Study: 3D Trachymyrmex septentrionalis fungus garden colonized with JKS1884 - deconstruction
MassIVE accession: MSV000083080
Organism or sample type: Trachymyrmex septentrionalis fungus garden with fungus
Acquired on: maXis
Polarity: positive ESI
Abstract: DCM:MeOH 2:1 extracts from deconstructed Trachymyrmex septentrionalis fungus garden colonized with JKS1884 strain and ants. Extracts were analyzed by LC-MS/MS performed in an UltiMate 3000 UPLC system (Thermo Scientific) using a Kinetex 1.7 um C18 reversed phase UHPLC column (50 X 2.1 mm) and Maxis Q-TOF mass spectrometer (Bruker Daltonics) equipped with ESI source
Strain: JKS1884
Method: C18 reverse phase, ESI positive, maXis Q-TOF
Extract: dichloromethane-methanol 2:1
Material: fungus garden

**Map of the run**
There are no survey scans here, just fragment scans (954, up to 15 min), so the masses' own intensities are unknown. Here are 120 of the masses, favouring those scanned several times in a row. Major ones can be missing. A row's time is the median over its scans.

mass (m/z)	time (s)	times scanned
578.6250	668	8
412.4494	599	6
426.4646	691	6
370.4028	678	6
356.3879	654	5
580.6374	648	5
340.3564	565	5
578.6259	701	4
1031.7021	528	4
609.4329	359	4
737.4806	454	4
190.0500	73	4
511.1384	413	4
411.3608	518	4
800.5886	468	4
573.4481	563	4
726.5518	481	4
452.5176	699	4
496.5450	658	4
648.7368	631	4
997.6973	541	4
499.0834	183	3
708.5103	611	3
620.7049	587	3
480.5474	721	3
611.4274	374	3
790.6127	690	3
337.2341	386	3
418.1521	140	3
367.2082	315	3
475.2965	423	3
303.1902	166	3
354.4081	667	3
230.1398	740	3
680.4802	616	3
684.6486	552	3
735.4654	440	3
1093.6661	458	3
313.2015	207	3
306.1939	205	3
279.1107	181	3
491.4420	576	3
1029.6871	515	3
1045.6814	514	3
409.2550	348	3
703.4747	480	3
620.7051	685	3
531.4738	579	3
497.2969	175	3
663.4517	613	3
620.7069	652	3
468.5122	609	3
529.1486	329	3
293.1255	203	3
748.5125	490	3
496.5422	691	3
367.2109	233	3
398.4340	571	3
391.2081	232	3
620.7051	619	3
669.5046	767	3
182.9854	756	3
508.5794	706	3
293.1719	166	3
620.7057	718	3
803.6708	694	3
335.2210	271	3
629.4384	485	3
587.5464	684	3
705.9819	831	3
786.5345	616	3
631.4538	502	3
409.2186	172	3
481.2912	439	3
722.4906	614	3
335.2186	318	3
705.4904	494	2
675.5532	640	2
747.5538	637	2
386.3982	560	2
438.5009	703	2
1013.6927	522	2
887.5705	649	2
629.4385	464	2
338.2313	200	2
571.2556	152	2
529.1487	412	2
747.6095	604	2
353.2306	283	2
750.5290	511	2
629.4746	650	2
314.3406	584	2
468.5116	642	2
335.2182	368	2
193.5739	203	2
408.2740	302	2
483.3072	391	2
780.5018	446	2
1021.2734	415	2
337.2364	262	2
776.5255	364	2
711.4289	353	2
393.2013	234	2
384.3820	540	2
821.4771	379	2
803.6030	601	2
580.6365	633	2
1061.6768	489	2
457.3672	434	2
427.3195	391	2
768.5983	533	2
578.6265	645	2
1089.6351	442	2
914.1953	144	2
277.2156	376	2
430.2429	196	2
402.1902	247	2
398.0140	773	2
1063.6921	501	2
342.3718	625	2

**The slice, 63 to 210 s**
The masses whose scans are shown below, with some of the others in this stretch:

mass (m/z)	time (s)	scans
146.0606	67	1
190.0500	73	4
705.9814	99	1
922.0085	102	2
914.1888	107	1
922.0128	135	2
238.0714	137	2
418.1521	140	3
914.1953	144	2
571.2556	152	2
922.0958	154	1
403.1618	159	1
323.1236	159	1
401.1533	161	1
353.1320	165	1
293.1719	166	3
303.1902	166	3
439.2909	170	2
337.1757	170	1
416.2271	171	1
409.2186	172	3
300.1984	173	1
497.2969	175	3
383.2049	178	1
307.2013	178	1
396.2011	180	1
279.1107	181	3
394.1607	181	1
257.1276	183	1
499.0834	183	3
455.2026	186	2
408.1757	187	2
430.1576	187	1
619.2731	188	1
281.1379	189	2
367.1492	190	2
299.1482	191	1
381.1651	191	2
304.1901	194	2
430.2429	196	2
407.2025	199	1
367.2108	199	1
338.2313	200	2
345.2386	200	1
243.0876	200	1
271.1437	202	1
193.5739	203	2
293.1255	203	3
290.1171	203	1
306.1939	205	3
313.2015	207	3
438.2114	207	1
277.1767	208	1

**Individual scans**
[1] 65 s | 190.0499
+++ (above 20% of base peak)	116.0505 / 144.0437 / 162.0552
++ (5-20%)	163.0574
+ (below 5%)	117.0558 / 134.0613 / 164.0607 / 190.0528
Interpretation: Mass differences fit CO to 162.0552, C2H2O3 to 116.0505. Ranked ion formulas (unconfirmed): C10H8NO3+ 0.94. Top candidate: [M+H]+ of C10H7NO3. If C10H8NO3+: peaks explained: 162.0552 C9H8NO2+, 134.0613 C8H8NO+, 116.0505 C8H6N+. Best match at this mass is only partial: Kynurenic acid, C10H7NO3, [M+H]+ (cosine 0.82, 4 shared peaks).

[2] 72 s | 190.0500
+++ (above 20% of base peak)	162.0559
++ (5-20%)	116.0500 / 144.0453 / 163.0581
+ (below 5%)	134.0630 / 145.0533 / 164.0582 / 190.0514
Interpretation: [M+H]+ of C10H7NO3, probably Kynurenic acid, O=C(O)c1cc(=O)c2ccccc2[nH]1. Estimated probability 0.80. Class: Quinolines and derivatives.
Peaks:
116.0500: C8H6N+ (loss of C2H2O3)
144.0453: C9H6NO+ (loss of CH2O2)
162.0559: C9H8NO2+ (loss of CO)
190.0514: C10H8NO3+ (precursor)
Structure candidates for C10H7NO3 [M+H]+, most likely first:
Kynurenic acid, O=C(O)c1cc(=O)c2ccccc2[nH]1 (80%)
8-hydroxy-2-quinolinecarboxylic acid, O=C(O)c1ccc2cccc(O)c2n1 (5%)
other (15%)

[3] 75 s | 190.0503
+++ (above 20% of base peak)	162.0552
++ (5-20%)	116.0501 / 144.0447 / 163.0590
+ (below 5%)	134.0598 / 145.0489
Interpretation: [M+H]+ of C10H7NO3, probably Kynurenic acid, O=C(O)c1cc(=O)c2ccccc2[nH]1. Estimated probability 0.80.
Peaks:
116.0501: C8H6N+ (loss of C2H2O3)
134.0598: C8H8NO+ (loss of C2O2)
144.0447: C9H6NO+ (loss of CH2O2)
162.0552: C9H8NO2+ (loss of CO)
Structure candidates for C10H7NO3 [M+H]+, most likely first:
Kynurenic acid, O=C(O)c1cc(=O)c2ccccc2[nH]1 (80%)
8-hydroxy-2-quinolinecarboxylic acid, O=C(O)c1ccc2cccc(O)c2n1 (5%)
other (15%)

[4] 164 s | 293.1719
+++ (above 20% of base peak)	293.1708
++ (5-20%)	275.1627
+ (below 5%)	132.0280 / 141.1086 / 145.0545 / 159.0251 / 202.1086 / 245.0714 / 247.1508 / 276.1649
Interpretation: Mass differences fit H2O to 275.1627.

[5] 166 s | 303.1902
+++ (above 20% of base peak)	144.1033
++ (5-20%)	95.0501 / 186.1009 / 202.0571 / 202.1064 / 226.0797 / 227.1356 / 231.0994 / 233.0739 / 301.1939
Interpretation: Likely formula C14H26N2O5 ([M+H]+, ion C14H27N2O5+). A better scan would help confirm this. Estimated probability 0.72.
Peaks:
95.0501: C6H7O+
144.1033: C7H14NO2+
231.0994: C9H15N2O5+ (loss of C5H12)

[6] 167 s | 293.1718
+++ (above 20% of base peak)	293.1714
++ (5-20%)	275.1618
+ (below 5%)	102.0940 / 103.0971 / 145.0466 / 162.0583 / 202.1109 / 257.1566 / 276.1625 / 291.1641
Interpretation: Mass differences fit H2O to 275.1618, C3H9NO2 to 202.1109.

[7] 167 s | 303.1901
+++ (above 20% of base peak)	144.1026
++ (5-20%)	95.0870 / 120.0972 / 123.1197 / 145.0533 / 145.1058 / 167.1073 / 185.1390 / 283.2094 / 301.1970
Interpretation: Best ion formula, uncertain: C14H27N2O5+. A better scan would help confirm this. Estimated probability 0.76.
Peaks:
144.1026: C7H14NO2+
167.1073: C10H15O2+

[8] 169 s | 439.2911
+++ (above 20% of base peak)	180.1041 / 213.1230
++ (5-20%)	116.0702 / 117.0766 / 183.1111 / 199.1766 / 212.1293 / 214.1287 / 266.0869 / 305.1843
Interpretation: Best ion formula, uncertain: C22H39N4O5+. A better scan would help confirm this. Estimated probability 0.81.
Peaks:
116.0702: C5H10NO2+
212.1293: C11H18NO3+
213.1230: C10H17N2O3+
305.1843: C12H25N4O5+
Structure candidates for C22H38N4O5 [M+H]+, most likely first:
CCC(C)C(N)C(=O)NC(CC(C)C)C(=O)N1CCCC1C(=O)N1CCCC1C(=O)O (14%)
CC(C)CC(N)C(=O)NC(CC(C)C)C(=O)N1CCCC1C(=O)N1CCCC1C(=O)O (in silico) (3%)
other (83%)

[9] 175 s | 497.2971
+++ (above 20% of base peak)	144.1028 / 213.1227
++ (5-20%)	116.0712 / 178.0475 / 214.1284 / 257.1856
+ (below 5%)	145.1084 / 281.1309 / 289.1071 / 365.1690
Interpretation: Likely formula C24H40N4O7 ([M+H]+, ion C24H41N4O7+).

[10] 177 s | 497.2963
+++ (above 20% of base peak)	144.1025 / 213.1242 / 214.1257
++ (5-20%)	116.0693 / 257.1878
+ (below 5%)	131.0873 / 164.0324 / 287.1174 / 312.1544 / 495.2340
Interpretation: Likely formula C24H40N4O7 ([M+H]+, ion C24H41N4O7+). Estimated probability 0.79. Class: Polypeptides.
Peaks:
144.1025: C7H14NO2+
213.1242: C10H17N2O3+
257.1878: C13H25N2O3+

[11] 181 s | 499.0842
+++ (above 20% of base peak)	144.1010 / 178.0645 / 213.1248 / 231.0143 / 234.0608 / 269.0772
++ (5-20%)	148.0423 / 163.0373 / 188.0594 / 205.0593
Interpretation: Probably not a sample metabolite as such: calcium adduct ion, CaC16H24N2O12Na+. Estimated probability 0.50.

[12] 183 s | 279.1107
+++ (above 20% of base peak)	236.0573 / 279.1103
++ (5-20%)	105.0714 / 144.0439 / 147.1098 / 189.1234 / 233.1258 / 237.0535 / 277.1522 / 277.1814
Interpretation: Likely formula C15H16N2O2 ([M+Na]+, ion C15H16N2NaO2+). A better scan would help confirm this. Estimated probability 0.77.
Peaks:
236.0573: C12H9N2NaO2+•
279.1103: C15H16N2NaO2+ (precursor)
Structure candidates for C15H16N2O2 [M+Na]+, most likely first:
Quinolactacin B, CC(C)C1N=C(O)c2c1n(C)c1ccccc1c2=O (14%)
other (86%)

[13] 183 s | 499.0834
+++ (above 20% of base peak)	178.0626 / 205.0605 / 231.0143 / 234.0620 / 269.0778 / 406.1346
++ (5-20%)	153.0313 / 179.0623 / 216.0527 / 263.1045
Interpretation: Probably not a sample metabolite as such: calcium adduct ion, CaC16H24N2O12Na+. Estimated probability 0.50.

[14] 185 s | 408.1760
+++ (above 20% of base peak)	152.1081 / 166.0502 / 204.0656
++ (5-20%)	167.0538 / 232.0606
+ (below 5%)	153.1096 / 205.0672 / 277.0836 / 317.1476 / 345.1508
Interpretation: Best ion formula, uncertain: C19H26N3O7+. Estimated probability 0.60.
Peaks:
152.1081: C9H14NO+
166.0502: C8H8NO3+
204.0656: C11H10NO3+
232.0606: C12H10NO4+

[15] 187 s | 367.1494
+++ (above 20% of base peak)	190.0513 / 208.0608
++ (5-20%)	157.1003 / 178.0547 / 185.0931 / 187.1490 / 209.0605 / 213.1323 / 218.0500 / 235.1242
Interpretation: Best ion formula, uncertain: C17H23N2O7+. Estimated probability 0.57.
Peaks:
185.0931: C8H13N2O3+
187.1490: C14H19+
190.0513: C10H8NO3+
208.0608: C10H10NO4+
209.0605: C14H9O2+
235.1242: C16H15N2+

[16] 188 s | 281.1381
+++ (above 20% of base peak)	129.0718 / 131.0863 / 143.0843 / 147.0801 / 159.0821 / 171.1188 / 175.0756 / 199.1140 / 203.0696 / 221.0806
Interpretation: The ion is C15H21O5+. A better scan would help confirm this.

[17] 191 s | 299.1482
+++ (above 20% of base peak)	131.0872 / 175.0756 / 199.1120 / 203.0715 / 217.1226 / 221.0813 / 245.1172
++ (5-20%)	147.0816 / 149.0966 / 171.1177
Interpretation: Neutral formula C15H22O6 ([M+H]+); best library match Hydroheptilidic-acid, SMILES CC(C)C1CCC2(O)COC(=O)C2C1C=C(CO)C(=O)O.
Peaks:
147.0816: C10H11O+
149.0966: C10H13O+
171.1177: C13H15+
199.1120: C14H15O+
203.0715: C12H11O3+
217.1226: C14H17O2+
221.0813: C12H13O4+
245.1172: C15H17O3+ (loss of 3 H2O)

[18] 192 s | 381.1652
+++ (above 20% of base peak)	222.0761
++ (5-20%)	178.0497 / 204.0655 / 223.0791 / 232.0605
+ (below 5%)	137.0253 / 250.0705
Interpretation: Likely formula C18H24N2O7 ([M+H]+, ion C18H25N2O7+). Estimated probability 0.81.
Peaks:
178.0497: C9H8NO3+
204.0655: C11H10NO3+
222.0761: C11H12NO4+
232.0605: C12H10NO4+

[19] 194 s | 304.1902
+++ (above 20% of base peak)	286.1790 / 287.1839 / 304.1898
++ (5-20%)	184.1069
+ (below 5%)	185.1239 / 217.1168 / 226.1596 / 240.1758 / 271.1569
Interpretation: Best ion formula, uncertain: C18H26NO3+. A better scan would help confirm this.

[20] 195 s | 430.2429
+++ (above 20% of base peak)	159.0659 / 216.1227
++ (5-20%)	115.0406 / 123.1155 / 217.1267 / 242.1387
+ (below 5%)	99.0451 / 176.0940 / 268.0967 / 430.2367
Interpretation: Best ion formula, uncertain: C21H36NO8+. A better scan would help confirm this.

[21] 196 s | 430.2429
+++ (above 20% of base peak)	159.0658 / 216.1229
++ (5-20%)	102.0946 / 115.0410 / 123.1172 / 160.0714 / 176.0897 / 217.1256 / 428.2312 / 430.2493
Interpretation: Best ion formula, uncertain: C21H36NO8+. A better scan would help confirm this. Estimated probability 0.81.
Peaks:
123.1172: C9H15+
159.0658: C7H11O4+
216.1229: C10H18NO4+
430.2493: C21H36NO8+ (precursor)

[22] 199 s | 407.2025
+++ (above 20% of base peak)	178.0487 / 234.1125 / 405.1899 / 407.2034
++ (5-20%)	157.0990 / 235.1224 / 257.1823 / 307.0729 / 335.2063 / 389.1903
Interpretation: Unknown.

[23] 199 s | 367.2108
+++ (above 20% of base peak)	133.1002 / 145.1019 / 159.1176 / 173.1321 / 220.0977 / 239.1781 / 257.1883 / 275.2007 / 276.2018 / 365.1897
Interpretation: Likely formula C20H30O6 ([M+H]+, ion C20H31O6+).

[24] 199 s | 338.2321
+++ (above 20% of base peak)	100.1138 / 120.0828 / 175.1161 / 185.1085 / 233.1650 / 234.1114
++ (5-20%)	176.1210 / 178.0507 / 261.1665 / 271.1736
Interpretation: Best ion formula, uncertain: C19H32NO4+. Some main peaks are unassigned, so the spectrum may be mixed.

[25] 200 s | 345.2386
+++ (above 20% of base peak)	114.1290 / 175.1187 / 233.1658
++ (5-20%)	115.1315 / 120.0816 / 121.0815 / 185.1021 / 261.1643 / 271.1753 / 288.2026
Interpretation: Low-mass fragments fit 120.0816 C8H10N+, 114.1290 C7H16N+. Often a marker: 120.0816 (phenylalanine immonium); isomers are possible.

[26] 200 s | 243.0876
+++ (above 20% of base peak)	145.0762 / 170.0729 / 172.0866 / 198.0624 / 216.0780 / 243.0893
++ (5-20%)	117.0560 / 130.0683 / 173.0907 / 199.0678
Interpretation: [M+H]+ of C12H10N4O2, probably lumichrome, Cc1cc2nc3[nH]c(=O)[nH]c(=O)c3nc2cc1C. Estimated probability 0.86. Class: Pteridines and derivatives. A better scan would help confirm this.
Peaks:
145.0762: C9H9N2+ (loss of C3H2N2O2)
172.0866: C10H10N3+ (loss of C2HNO2)
216.0780: C11H10N3O2+ (loss of HCN)
243.0893: C12H11N4O2+ (precursor)
Structure candidates for C12H10N4O2 [M+H]+, most likely first:
lumichrome, Cc1cc2nc3[nH]c(=O)[nH]c(=O)c3nc2cc1C (86%)
other (14%)

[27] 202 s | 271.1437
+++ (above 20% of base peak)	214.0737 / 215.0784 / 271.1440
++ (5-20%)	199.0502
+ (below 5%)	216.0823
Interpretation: C16H18N2O2, seen as [M+H]+. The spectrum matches Quinolactacin A, c1(=O)c2c(n(C)c3ccccc13)C(C(C)CC)NC2=O (MSI level 2).
Peaks:
199.0502: C11H7N2O2+ (loss of C5H12)
214.0737: C12H10N2O2+•
271.1440: C16H19N2O2+ (precursor)

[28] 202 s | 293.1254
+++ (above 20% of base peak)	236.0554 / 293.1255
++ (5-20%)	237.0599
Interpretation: Appears at about the same time as scan 27, and the two masses fit one molecule, C16H18N2O2, as [M+H]+ there and [M+Na]+ here. [M+Na]+ of C16H18N2O2, probably Quinolactacin A, CCC(C)C1N=C(O)c2c1n(C)c1ccccc1c2=O. Estimated probability 0.74.
Peaks:
236.0554: C12H9N2NaO2+•
293.1255: C16H18N2NaO2+ (precursor)
Structure candidates for C16H18N2O2 [M+Na]+, most likely first:
Quinolactacin A, CCC(C)C1N=C(O)c2c1n(C)c1ccccc1c2=O (74%)
Quinolactacin E, CC(C)CC1NC(=O)c2c1n(C)c1ccccc1c2=O (4%)
other (22%)

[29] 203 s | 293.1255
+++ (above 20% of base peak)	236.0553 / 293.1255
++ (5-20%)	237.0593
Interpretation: Comes out with scan 27, and together they fit one molecule, C16H18N2O2, as [M+H]+ there and [M+Na]+ here. [M+Na]+ of C16H18N2O2, probably Quinolactacin A, CCC(C)C1N=C(O)c2c1n(C)c1ccccc1c2=O. Estimated probability 0.74.
Peaks:
236.0553: C12H9N2NaO2+•
293.1255: C16H18N2NaO2+ (precursor)
Structure candidates for C16H18N2O2 [M+Na]+, most likely first:
Quinolactacin A, CCC(C)C1N=C(O)c2c1n(C)c1ccccc1c2=O (74%)
Quinolactacin E, CC(C)CC1NC(=O)c2c1n(C)c1ccccc1c2=O (4%)
other (22%)

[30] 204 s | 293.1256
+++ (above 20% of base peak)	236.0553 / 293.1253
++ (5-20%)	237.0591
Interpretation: Appears at about the same time as scan 27, and the two masses fit one molecule, C16H18N2O2, as [M+H]+ there and [M+Na]+ here. [M+Na]+ of C16H18N2O2, probably Quinolactacin A, CCC(C)C1N=C(O)c2c1n(C)c1ccccc1c2=O. Estimated probability 0.74.
Peaks:
236.0553: C12H9N2NaO2+•
293.1253: C16H18N2NaO2+ (precursor)
Structure candidates for C16H18N2O2 [M+Na]+, most likely first:
Quinolactacin A, CCC(C)C1N=C(O)c2c1n(C)c1ccccc1c2=O (74%)
Quinolactacin E, CC(C)CC1NC(=O)c2c1n(C)c1ccccc1c2=O (4%)
other (22%)

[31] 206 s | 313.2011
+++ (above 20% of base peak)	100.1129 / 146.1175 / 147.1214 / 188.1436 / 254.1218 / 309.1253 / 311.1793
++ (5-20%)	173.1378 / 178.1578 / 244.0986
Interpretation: Low-mass fragments fit 100.1129 C6H14N+.

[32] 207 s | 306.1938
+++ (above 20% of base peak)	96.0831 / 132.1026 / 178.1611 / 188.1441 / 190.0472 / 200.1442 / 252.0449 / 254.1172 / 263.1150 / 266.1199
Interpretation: Low-mass fragments fit 132.1026 C6H14NO2+.

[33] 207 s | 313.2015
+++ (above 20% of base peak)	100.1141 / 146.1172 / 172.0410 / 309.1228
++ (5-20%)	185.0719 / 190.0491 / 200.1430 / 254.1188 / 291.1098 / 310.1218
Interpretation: Not annotated.

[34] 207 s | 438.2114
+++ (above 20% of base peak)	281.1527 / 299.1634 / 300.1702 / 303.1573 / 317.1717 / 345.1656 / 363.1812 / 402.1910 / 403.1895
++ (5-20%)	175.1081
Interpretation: Best ion formula, uncertain: C22H32NO8+. This spectrum alone may not be enough to confirm it.

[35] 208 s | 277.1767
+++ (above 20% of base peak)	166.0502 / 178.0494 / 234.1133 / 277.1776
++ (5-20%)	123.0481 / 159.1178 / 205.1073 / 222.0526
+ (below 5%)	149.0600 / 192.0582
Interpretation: No confident match or formula.

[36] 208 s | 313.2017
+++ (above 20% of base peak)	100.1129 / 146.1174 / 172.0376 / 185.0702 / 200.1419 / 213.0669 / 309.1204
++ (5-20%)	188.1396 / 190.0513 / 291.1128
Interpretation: Low-mass fragments fit 100.1129 C6H14N+.

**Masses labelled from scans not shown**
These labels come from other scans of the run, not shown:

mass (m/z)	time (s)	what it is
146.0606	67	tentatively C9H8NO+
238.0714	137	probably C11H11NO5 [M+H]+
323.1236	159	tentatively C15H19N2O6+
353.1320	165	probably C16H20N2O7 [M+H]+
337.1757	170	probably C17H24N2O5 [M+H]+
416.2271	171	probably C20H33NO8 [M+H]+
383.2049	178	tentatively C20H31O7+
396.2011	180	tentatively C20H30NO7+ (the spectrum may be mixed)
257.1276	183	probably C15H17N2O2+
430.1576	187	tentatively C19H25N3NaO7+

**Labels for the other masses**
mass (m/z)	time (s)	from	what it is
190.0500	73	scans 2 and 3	likely Kynurenic acid, C10H7NO3 [M+H]+
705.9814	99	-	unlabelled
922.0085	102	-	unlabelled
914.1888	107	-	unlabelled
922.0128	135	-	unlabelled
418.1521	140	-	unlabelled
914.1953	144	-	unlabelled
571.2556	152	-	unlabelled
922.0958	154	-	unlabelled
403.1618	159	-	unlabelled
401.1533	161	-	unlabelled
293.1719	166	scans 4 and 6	unlabelled
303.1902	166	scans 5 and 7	probably C14H26N2O5 [M+H]+
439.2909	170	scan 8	tentatively C22H39N4O5+
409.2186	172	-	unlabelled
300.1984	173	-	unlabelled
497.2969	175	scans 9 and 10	probably C24H40N4O7 [M+H]+
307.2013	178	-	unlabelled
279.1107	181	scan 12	probably C15H16N2O2 [M+Na]+
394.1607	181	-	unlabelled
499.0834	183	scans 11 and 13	probably a calcium adduct ion
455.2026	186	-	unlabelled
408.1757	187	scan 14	tentatively C19H26N3O7+
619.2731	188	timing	probably [2M+Na]+ of the molecule that gives 299.1482 (putatively Hydroheptilidic-acid)
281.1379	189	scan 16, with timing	probably [M+H-H2O]+ of the molecule that gives 299.1482 (putatively Hydroheptilidic-acid)
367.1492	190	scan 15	tentatively C17H23N2O7+
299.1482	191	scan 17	putatively Hydroheptilidic-acid, C15H22O6 [M+H]+
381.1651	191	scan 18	probably C18H24N2O7 [M+H]+
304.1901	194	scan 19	tentatively C18H26NO3+
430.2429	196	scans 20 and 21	tentatively C21H36NO8+
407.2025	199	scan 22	unlabelled
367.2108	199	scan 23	probably C20H30O6 [M+H]+
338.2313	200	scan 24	tentatively C19H32NO4+ (the spectrum may be mixed)
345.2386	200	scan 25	unlabelled
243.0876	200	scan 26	likely lumichrome, C12H10N4O2 [M+H]+
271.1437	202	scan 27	putatively Quinolactacin A, C16H18N2O2 [M+H]+
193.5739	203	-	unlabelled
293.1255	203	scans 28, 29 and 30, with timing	probably [M+Na]+ of the molecule that gives 271.1437 (putatively Quinolactacin A)
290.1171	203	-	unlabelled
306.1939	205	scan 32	unlabelled
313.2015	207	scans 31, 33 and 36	unlabelled
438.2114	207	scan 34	tentatively C22H32NO8+
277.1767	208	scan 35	unlabelled

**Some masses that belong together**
- At 191 s, 3 masses probably come from one molecule, putatively Hydroheptilidic-acid (C15H22O6): 299.1482 [M+H]+, 281.1379 [M+H-H2O]+ and 619.2731 [2M+Na]+.
- At 202 s, 2 masses probably come from one molecule, putatively Quinolactacin A (C16H18N2O2): 271.1437 [M+H]+ and 293.1255 [M+Na]+.